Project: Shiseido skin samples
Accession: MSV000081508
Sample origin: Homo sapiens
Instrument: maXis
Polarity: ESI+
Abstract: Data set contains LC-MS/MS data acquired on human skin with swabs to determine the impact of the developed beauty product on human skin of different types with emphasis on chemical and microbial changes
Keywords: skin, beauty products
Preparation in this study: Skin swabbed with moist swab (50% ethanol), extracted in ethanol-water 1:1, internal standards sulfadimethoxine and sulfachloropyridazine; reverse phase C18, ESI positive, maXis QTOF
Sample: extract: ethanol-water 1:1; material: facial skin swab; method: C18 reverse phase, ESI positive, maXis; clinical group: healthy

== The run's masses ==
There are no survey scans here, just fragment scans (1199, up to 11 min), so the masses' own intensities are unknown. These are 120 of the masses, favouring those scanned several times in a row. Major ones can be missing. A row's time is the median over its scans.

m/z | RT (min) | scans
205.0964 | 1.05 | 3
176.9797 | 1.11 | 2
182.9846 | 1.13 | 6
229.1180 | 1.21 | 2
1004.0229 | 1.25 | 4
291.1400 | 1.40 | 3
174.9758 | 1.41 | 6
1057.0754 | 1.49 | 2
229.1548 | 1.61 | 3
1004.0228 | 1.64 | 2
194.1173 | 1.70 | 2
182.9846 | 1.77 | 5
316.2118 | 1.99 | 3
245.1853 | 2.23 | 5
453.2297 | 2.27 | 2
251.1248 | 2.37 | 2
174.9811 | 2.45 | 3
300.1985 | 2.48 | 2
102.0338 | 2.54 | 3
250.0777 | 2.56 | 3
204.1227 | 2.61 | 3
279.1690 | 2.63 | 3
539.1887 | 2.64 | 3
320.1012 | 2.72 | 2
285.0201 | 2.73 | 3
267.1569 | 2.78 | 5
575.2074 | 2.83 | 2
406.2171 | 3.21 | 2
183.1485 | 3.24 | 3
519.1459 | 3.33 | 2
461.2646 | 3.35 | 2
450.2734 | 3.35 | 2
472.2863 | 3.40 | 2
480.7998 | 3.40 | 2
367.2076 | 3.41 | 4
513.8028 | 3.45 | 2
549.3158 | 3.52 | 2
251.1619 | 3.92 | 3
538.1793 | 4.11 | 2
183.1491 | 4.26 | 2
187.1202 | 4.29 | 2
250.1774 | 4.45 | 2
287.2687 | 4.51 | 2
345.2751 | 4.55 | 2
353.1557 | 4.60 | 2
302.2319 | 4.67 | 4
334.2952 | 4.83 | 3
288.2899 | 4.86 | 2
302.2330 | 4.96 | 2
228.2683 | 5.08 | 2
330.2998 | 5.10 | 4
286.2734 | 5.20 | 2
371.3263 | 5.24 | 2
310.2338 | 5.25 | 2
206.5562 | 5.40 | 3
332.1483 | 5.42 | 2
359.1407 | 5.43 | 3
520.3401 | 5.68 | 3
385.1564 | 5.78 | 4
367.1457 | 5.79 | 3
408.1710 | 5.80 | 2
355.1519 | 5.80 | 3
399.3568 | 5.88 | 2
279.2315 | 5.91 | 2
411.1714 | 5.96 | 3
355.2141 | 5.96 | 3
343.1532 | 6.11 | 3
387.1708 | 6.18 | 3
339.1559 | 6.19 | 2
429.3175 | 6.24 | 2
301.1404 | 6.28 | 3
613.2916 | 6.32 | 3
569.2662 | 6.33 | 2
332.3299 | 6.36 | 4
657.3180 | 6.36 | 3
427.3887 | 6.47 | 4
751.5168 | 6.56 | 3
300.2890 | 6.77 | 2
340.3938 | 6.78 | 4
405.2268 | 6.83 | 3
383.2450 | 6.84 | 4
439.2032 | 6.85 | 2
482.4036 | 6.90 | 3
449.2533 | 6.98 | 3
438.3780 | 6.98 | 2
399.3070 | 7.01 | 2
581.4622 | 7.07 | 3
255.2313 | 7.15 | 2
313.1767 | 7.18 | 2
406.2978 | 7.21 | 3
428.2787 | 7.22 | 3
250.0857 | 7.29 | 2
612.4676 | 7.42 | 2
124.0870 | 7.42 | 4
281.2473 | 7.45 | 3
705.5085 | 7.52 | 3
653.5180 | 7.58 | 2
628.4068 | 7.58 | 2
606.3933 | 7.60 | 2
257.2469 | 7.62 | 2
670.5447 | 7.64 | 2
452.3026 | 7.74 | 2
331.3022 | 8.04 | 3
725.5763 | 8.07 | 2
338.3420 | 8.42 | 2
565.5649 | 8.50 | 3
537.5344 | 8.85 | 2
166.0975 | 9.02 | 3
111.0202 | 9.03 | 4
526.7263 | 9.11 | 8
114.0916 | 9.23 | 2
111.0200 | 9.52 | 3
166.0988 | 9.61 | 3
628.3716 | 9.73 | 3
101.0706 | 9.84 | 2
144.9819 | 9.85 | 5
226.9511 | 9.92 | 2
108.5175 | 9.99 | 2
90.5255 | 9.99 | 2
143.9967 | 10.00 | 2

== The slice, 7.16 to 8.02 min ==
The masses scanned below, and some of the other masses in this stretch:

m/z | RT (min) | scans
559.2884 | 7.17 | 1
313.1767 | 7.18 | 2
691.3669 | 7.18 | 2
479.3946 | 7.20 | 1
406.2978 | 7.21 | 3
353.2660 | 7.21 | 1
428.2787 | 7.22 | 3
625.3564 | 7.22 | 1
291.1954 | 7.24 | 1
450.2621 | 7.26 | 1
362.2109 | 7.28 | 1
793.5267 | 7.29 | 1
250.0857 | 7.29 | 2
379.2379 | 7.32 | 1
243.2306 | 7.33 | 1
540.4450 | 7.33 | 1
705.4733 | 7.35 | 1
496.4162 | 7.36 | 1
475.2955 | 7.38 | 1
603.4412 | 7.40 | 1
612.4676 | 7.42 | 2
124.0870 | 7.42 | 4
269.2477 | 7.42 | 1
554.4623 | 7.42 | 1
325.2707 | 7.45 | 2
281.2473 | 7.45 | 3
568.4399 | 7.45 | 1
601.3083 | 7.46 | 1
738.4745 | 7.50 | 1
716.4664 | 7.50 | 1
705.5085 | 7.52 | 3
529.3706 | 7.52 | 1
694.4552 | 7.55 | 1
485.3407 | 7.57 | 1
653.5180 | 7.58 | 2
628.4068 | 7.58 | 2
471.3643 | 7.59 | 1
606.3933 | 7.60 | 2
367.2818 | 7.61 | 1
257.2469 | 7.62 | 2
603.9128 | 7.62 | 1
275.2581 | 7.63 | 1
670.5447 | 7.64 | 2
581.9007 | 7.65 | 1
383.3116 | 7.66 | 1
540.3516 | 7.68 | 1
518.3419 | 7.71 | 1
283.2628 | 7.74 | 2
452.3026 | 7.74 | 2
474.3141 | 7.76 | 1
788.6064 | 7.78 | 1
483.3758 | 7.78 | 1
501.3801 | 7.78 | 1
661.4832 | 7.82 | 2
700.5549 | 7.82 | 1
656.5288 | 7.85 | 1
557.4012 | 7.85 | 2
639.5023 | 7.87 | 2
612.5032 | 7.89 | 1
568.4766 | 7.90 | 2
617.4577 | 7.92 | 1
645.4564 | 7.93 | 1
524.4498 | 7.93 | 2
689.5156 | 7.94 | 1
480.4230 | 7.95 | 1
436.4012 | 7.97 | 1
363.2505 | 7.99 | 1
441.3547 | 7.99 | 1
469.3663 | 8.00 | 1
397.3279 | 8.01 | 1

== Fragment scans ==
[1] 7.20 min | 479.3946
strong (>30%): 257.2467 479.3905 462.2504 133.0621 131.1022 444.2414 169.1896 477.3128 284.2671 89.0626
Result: The ion is C26H55O7+. This scan alone may not settle the call. Much of the strong signal is not assigned to this ion.

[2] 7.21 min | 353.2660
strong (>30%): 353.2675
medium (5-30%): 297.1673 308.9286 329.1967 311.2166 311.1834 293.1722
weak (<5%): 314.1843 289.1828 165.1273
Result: The ion is C19H38NaO4+. Another ion of the same compound would help confirm this.

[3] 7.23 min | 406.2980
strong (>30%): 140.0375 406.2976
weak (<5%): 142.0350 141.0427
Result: [M+H]+ of C21H43NO4S; a weak lead is 2-[methyl(octadecanoyl)amino]ethanesulfonic acid, CCCCCCCCCCCCCCCCCC(=O)N(C)CCS(=O)(=O)O or something close to it. Likely class: Fatty Acyls.
Assigned peaks:
  140.0375 C3H10NO3S+
  406.2976 C21H44NO4S+ (precursor)

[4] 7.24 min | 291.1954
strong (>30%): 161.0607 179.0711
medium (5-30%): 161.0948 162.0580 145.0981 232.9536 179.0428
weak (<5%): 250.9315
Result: Likely Octinoxate, CCCCC(CC)COC(=O)C=Cc1ccc(OC)cc1 or a close isomer (C18H26O3, [M+H]+). Likely class: Cinnamic acids and derivatives.
Possible structures for C18H26O3 [M+H]+ (probability):
  0.21 Octinoxate, CCCCC(CC)COC(=O)C=Cc1ccc(OC)cc1
  0.06 octyl 3-(4-methoxyphenyl)prop-2-enoate, CCCCCCCCOC(=O)C=Cc1ccc(OC)cc1
  0.73 other
Assigned peaks:
  161.0607 C10H9O2+
  161.0948 C11H13O+
  179.0711 C10H11O3+

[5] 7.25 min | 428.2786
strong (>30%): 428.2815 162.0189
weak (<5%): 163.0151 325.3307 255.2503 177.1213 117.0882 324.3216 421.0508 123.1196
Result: Elutes with scan 3, and together they fit one molecule, C21H43NO4S, as [M+H]+ there and [M+Na]+ here. That would make the ion C21H43NNaO4S+.

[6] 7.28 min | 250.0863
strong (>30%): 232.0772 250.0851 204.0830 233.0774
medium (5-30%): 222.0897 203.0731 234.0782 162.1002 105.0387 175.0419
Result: C16H12NO2+; most likely C16H11NO2 as [M+H]+. No structure assigned. This scan alone may not settle the call.
Assigned peaks:
  204.0830 C15H10N+
  222.0897 C15H12NO+
  232.0772 C16H10NO+
  250.0851 C16H12NO2+ (precursor)

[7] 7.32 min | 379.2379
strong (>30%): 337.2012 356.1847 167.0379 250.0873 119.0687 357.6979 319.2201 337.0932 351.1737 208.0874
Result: The ion is C24H31N2O2+. This scan alone may not settle the call.

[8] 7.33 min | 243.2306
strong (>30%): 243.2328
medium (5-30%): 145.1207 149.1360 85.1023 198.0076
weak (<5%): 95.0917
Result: Best ion formula, uncertain: C15H31O2+.
Possible structures for C15H30O2 [M+H]+ (probability):
  0.37 Heptyl octanoate, CCCCCCCOC(=O)CCCCCCC
  0.63 other
Assigned peaks:
  85.1023 C6H13+
  145.1207 C8H17O2+
  243.2328 C15H31O2+ (precursor)

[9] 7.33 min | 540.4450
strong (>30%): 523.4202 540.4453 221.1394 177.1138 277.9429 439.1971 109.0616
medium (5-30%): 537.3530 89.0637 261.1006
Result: Best ion formula, uncertain: C28H62NO8+. This scan alone may not settle the call.

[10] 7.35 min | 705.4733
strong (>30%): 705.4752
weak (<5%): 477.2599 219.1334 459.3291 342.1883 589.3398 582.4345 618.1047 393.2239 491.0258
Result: Best ion formula, uncertain: C35H70NaO12+. Another ion of the same compound would help confirm this.

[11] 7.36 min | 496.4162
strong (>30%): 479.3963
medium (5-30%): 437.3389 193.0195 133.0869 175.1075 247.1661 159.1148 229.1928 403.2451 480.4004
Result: [M+NH4]+ of C26H54O7; a weak lead is 3,6,9,12,15,18-Hexaoxadotriacontan-1-ol, CCCCCCCCCCCCCCOCCOCCOCCOCCOCCOCCO or something close to it. This scan alone may not settle the call.
Assigned peaks:
  229.1928 C17H25+
  479.3963 C26H55O7+

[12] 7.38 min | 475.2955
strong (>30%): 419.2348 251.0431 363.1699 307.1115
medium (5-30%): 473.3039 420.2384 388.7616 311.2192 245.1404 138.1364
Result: The ion is C28H44O4P+. This scan alone may not settle the call.

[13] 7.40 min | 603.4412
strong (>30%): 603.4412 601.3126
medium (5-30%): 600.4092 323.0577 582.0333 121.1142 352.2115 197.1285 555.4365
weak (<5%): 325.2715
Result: Precursor loses CH4S to 555.4365.

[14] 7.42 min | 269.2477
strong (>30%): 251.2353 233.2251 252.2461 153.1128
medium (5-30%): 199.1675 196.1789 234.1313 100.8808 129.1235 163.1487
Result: C17H33O2+; most likely C17H32O2 as [M+H]+. No structure assigned. Much of the strong signal is not assigned to this ion.

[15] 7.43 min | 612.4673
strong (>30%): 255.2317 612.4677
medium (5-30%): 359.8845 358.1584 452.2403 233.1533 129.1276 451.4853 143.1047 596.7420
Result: The ion is C31H66NO10+. This scan alone may not settle the call.

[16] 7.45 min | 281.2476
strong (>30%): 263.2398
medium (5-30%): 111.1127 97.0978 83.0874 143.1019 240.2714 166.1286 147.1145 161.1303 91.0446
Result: The ion is C18H33O2+. Much of the strong signal is not assigned to this ion.

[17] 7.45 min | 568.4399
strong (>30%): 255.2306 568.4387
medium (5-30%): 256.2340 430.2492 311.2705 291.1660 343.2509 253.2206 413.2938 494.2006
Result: C29H62NO9+; most likely C29H58O9 as [M+NH4]+. No structure assigned. This scan alone may not settle the call.
Possible structures for C29H58O9 [M+NH4]+ (probability):
  0.19 CCCCCCCCCCCCCC(=O)OCCOCCOCCOCCOCCOCCOCCOC (in silico)
  0.81 other
Assigned peaks:
  255.2306 C16H31O2+
  311.2705 C23H35+
  568.4387 C29H62NO9+ (precursor)

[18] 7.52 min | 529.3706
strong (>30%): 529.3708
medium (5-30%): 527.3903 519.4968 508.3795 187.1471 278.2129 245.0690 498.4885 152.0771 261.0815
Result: The ion is C27H54NaO8+. Another ion of the same compound would help confirm this. Much of the strong signal is not assigned to this ion.

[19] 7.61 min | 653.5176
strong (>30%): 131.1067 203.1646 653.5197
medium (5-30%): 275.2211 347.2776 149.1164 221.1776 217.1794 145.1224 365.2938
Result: Best ion formula, uncertain: C35H73O10+.
Assigned peaks:
  131.1067 C7H15O2+
  145.1224 C8H17O2+
  149.1164 C7H17O3+
  203.1646 C11H23O3+
  217.1794 C12H25O3+
  221.1776 C11H25O4+
  275.2211 C15H31O4+
  365.2938 C19H41O6+
  653.5197 C35H73O10+ (precursor)

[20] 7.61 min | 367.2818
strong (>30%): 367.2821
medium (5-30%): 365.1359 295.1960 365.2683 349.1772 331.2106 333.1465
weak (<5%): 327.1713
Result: The ion is C20H40NaO4+. Another ion of the same compound would help confirm this.

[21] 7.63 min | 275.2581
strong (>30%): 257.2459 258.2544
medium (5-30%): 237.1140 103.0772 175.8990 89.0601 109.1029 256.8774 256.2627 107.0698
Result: C16H35O3+; most likely C16H34O3 as [M+H]+. No structure assigned.
Assigned peaks:
  103.0772 C5H11O2+
  107.0698 C4H11O3+
  109.1029 C8H13+
  257.2459 C16H33O2+

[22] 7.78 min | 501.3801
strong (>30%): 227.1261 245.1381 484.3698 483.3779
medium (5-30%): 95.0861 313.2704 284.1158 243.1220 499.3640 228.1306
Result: Best ion formula, uncertain: C28H53O7+.
Assigned peaks:
  95.0861 C7H11+
  227.1261 C12H19O4+
  243.1220 C12H19O5+
  245.1381 C12H21O5+
  313.2704 C19H37O3+

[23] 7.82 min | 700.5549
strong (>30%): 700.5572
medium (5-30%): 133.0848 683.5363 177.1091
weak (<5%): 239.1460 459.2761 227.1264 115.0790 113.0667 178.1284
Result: Best ion formula, uncertain: C36H78NO11+. This scan alone may not settle the call.

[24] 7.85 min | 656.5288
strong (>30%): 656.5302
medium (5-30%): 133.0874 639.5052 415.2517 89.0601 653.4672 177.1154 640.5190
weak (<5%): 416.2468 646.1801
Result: The ion is C34H74NO10+. Likely class: Organooxygen compounds. This scan alone may not settle the call.
Assigned peaks:
  415.2517 C18H39O10+
  416.2468 C17H38NO10+
  639.5052 C34H71O10+
  656.5302 C34H74NO10+ (precursor)

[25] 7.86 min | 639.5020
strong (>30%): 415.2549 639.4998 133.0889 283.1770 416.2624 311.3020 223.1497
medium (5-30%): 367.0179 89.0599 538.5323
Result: Best ion formula, uncertain: C34H71O10+. Another ion of the same compound would help confirm this. Much of the strong signal is not assigned to this ion.

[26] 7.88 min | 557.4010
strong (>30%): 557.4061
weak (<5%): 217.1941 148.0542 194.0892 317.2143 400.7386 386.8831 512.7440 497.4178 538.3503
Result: The ion is C29H58NaO8+. Another ion of the same compound would help confirm this.

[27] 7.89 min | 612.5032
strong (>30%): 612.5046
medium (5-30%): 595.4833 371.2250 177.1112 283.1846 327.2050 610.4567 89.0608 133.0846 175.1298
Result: Best ion formula, uncertain: C32H70NO9+.

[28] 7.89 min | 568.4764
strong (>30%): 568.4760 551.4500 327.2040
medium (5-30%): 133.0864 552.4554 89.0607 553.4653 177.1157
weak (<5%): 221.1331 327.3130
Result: [M+NH4]+ of C30H62O8; a weak lead is CCCCCCCCCCCCCCCCOCCOCCOCCOCCOCCOCCOCCO or something close to it. Likely class: Organooxygen compounds.
Assigned peaks:
  327.2040 C14H31O8+
  551.4500 C30H63O8+
  568.4760 C30H66NO8+ (precursor)

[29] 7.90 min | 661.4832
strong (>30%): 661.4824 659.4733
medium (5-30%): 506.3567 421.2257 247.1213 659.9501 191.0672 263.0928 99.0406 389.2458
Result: Best ion formula, uncertain: C34H70NaO10+. Another ion of the same compound would help confirm this.

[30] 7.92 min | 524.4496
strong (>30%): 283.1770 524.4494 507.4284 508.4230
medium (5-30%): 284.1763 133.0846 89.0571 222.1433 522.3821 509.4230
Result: Best ion formula, uncertain: C28H62NO7+.
Assigned peaks:
  283.1770 C12H27O7+
  507.4284 C28H59O7+
  508.4230 C27H58NO7+
  524.4494 C28H62NO7+ (precursor)

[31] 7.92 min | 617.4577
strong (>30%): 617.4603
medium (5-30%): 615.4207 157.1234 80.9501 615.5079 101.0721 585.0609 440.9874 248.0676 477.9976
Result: Best ion formula, uncertain: C32H66NaO9+. Another ion of the same compound would help confirm this.

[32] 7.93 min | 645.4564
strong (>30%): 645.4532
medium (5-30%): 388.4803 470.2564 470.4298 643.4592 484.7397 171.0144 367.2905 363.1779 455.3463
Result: Best ion formula, uncertain: C33H66NaO10+. Another ion of the same compound would help confirm this.

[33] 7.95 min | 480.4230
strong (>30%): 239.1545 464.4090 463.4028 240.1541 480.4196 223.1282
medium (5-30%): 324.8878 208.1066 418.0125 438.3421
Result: Best ion formula, uncertain: C26H58NO6+. This scan alone may not settle the call. Much of the strong signal is not assigned to this ion.

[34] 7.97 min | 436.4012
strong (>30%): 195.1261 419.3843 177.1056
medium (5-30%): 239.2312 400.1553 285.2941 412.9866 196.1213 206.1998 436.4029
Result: Best ion formula, uncertain: C24H54NO5+. This scan alone may not settle the call. Much of the strong signal is not assigned to this ion.

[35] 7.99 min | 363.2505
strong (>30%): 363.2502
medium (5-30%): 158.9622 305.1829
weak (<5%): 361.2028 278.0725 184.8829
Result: Best ion formula, uncertain: C22H35O4+. This scan alone may not settle the call.

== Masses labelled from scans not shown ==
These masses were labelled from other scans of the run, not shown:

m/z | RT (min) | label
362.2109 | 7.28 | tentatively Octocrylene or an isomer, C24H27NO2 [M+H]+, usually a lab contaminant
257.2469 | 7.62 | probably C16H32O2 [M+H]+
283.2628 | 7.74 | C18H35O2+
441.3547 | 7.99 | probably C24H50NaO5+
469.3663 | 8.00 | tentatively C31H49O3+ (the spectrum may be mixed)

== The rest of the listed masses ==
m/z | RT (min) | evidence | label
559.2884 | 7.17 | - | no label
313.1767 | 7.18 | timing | probably [M+Na]+ of the molecule that gives 291.1954 (likely Octinoxate or an isomer), usually a lab contaminant
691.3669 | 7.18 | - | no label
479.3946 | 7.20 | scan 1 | probably C26H55O7+ (the spectrum may be mixed)
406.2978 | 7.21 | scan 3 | tentatively 2-[methyl(octadecanoyl)amino]ethanesulfonic acid or an isomer, C21H43NO4S [M+H]+
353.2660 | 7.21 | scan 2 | probably C19H38NaO4+
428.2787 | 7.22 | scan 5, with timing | probably [M+Na]+ of the molecule that gives 406.2978 (C21H43NO4S)
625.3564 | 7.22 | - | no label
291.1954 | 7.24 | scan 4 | likely Octinoxate or an isomer, C18H26O3 [M+H]+, usually a lab contaminant
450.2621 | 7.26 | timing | probably [M+2Na-H]+ of the molecule that gives 406.2978 (C21H43NO4S)
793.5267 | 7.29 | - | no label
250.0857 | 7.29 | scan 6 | probably C16H11NO2 [M+H]+
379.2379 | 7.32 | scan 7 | probably C24H31N2O2+
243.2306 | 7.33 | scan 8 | tentatively C15H31O2+
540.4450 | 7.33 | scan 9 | tentatively C28H62NO8+
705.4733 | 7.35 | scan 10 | tentatively C35H70NaO12+
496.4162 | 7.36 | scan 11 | tentatively 3,6,9,12,15,18-Hexaoxadotriacontan-1-ol or an isomer, C26H54O7 [M+NH4]+, usually a lab contaminant
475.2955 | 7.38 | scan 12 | probably C28H44O4P+
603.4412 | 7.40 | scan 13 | no label
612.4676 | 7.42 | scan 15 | probably C31H66NO10+
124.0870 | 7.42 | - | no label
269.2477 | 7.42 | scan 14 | probably C17H32O2 [M+H]+ (the spectrum may be mixed)
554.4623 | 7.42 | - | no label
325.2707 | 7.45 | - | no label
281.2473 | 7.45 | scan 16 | probably C18H33O2+ (the spectrum may be mixed)
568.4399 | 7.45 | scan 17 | probably C29H58O9 [M+NH4]+
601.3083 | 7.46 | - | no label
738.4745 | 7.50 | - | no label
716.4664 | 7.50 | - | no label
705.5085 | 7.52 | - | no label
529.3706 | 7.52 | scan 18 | probably C27H54NaO8+ (the spectrum may be mixed)
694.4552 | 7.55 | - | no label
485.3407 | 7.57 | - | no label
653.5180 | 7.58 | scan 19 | tentatively C35H73O10+
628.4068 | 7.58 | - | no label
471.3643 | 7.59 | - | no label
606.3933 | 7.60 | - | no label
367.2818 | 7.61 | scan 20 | probably C20H40NaO4+
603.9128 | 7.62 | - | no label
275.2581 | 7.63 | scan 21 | probably C16H34O3 [M+H]+
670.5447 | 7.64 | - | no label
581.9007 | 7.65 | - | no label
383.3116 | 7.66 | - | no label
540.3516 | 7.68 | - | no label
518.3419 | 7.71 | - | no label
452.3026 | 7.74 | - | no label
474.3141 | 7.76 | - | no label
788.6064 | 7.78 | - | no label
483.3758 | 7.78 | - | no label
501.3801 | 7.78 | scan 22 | tentatively C28H53O7+
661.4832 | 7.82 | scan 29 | tentatively C34H70NaO10+
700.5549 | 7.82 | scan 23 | tentatively C36H78NO11+, in a PEG-type series, so probably a contaminant
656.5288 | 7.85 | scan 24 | probably C34H74NO10+, in a PEG-type series, so probably a contaminant
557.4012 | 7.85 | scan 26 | probably C29H58NaO8+
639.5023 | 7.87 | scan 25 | tentatively C34H71O10+ (the spectrum may be mixed)
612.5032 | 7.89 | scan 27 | tentatively C32H70NO9+, in a PEG-type series, so probably a contaminant
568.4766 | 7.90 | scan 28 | tentatively CCCCCCCCCCCCCCCCOCCOCCOCCOCCOCCOCCOCCO or an isomer, C30H62O8 [M+NH4]+, usually a lab contaminant
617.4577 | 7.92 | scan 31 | tentatively C32H66NaO9+
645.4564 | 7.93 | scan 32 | tentatively C33H66NaO10+
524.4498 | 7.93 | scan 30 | tentatively C28H62NO7+, in a PEG-type series, so probably a contaminant
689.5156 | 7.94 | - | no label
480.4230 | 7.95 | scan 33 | tentatively C26H58NO6+ (the spectrum may be mixed), in a PEG-type series, so probably a contaminant
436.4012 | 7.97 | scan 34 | tentatively C24H54NO5+ (the spectrum may be mixed)
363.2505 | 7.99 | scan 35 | tentatively C22H35O4+
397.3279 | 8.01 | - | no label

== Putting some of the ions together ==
- At 7.21 min, 3 masses probably come from one molecule, tentatively 2-[methyl(octadecanoyl)amino]ethanesulfonic acid or an isomer (C21H43NO4S): 406.2978 [M+H]+, 428.2787 [M+Na]+ and 450.2621 [M+2Na-H]+.
- At 7.24 min, 2 masses probably come from one molecule, likely Octinoxate or an isomer (C18H26O3), usually a lab contaminant: 291.1954 [M+H]+ and 313.1767 [M+Na]+.